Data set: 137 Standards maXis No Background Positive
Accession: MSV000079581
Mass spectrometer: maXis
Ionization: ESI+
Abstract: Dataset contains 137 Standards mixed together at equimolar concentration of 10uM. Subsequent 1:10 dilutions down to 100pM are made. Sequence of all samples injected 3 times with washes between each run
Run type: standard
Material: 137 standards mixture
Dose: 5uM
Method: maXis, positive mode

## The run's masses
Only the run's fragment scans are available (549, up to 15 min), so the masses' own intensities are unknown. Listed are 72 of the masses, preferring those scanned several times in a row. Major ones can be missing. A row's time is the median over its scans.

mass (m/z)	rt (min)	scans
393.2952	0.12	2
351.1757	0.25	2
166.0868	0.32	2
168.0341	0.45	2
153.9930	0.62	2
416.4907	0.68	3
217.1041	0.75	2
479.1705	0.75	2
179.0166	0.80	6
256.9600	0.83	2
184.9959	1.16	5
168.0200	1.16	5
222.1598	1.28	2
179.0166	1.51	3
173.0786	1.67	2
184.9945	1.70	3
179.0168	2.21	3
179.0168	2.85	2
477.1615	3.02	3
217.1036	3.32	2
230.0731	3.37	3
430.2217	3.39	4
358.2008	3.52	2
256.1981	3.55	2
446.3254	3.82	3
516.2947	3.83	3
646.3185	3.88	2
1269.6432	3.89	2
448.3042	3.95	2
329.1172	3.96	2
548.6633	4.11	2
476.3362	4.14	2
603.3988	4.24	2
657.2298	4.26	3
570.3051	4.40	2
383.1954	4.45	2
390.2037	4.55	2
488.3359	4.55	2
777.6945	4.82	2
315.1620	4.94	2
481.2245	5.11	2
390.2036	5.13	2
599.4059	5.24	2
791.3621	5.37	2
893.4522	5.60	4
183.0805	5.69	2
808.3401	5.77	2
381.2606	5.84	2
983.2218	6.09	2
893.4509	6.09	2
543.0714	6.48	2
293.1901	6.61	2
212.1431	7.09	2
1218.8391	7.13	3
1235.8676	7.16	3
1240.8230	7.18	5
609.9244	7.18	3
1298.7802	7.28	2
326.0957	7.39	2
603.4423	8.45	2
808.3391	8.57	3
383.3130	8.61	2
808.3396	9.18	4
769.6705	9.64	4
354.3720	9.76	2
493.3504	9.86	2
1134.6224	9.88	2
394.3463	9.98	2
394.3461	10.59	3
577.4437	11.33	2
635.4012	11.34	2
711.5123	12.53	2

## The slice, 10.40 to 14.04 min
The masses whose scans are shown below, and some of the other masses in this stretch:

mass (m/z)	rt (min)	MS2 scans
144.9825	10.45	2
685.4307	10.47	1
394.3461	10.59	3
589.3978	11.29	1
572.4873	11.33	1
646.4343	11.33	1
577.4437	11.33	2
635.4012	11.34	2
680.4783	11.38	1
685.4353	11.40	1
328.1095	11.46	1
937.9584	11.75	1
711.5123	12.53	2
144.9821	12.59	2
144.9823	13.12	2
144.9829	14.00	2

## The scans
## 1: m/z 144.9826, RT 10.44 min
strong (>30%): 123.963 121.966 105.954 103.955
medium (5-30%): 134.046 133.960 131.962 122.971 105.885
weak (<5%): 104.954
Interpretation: Likely inorganic or metal-containing ion.

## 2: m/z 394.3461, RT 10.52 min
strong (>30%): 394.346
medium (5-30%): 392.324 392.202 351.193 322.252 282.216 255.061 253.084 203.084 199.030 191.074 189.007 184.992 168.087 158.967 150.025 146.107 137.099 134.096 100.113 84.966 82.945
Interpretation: Tentative composition C28H44N+. This spectrum alone may not be enough to confirm it.

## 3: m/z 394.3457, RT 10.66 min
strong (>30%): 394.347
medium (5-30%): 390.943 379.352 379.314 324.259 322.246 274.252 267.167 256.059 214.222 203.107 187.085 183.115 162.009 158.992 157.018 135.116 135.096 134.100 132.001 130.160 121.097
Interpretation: Tentative composition C28H44N+. This spectrum alone may not be enough to confirm it.

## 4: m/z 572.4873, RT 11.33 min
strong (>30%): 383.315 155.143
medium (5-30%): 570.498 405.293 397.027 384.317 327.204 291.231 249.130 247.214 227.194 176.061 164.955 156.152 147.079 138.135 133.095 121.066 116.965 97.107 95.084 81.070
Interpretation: Level 3: TG 30:0 | C33H62O6 | [M+NH4]+.
Peak formulas, by exact mass:
m/z 81.070 C6H9+
m/z 95.084 C7H11+
m/z 155.143 C10H19O+
m/z 291.231 C19H31O2+
m/z 383.315 C23H43O4+

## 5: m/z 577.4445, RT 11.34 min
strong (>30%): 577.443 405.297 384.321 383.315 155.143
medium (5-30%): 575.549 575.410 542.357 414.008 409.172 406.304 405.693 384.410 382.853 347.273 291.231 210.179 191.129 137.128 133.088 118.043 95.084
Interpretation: Comes out with scan 4, and the two masses fit one molecule, C33H62O6, as [M+NH4]+ there and [M+Na]+ here. So this ion is probably C33H62NaO6+.
Peak formulas, by exact mass:
m/z 155.143 C10H19O+
m/z 191.129 C9H19O4+
m/z 383.315 C23H43O4+
m/z 405.297 C23H42NaO4+
m/z 577.443 C33H62NaO6+ precursor

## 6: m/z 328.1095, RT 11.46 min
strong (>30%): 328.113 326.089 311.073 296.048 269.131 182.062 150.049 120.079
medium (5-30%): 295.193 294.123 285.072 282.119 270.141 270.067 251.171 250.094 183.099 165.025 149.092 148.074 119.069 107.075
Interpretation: Precursor loses H2S to 294.123. Small ions: 149.092 C5H13N2O3+. No confident formula. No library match.

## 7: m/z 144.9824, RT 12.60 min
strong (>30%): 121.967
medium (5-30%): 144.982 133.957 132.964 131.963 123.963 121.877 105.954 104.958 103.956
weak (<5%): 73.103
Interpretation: Likely inorganic or metal-containing ion.

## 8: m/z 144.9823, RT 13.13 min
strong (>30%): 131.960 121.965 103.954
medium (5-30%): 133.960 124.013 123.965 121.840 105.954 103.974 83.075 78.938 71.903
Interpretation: Likely inorganic or metal-containing ion.

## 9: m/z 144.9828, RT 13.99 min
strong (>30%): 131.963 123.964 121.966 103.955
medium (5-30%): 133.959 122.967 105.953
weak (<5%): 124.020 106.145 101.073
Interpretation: Likely inorganic or metal-containing ion.

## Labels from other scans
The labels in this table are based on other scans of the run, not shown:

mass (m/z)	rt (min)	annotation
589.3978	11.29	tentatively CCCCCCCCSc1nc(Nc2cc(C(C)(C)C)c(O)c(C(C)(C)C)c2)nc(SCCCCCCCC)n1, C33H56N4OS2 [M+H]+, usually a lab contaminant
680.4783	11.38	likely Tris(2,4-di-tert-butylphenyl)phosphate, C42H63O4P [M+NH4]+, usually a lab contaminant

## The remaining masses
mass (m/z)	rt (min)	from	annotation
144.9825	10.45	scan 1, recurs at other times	probably an inorganic or metal-containing ion (perhaps background, or a peak's tail)
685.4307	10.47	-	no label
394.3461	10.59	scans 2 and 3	tentatively C28H44N+
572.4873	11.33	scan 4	TG 30:0, C33H62O6 [M+NH4]+
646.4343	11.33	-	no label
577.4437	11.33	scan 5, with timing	probably [M+Na]+ of the molecule that gives 572.4873 (TG 30:0)
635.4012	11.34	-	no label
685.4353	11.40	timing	probably [M+Na]+ of the molecule that gives 680.4783 (likely Tris(2,4-di-tert-butylphenyl)phosphate), usually a lab contaminant
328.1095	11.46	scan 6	no label
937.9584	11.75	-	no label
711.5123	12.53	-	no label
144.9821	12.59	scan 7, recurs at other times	probably an inorganic or metal-containing ion (perhaps background, or a peak's tail)
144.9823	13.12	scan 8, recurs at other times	probably an inorganic or metal-containing ion (perhaps background, or a peak's tail)
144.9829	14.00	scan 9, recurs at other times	probably an inorganic or metal-containing ion (perhaps background, or a peak's tail)

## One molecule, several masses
- At 11.33 min, 2 masses probably come from one molecule, TG 30:0 (C33H62O6): 572.4873 [M+NH4]+ and 577.4437 [M+Na]+.
- At 11.38 min, 2 masses probably come from one molecule, likely Tris(2,4-di-tert-butylphenyl)phosphate (C42H63O4P), usually a lab contaminant: 680.4783 [M+NH4]+ and 685.4353 [M+Na]+.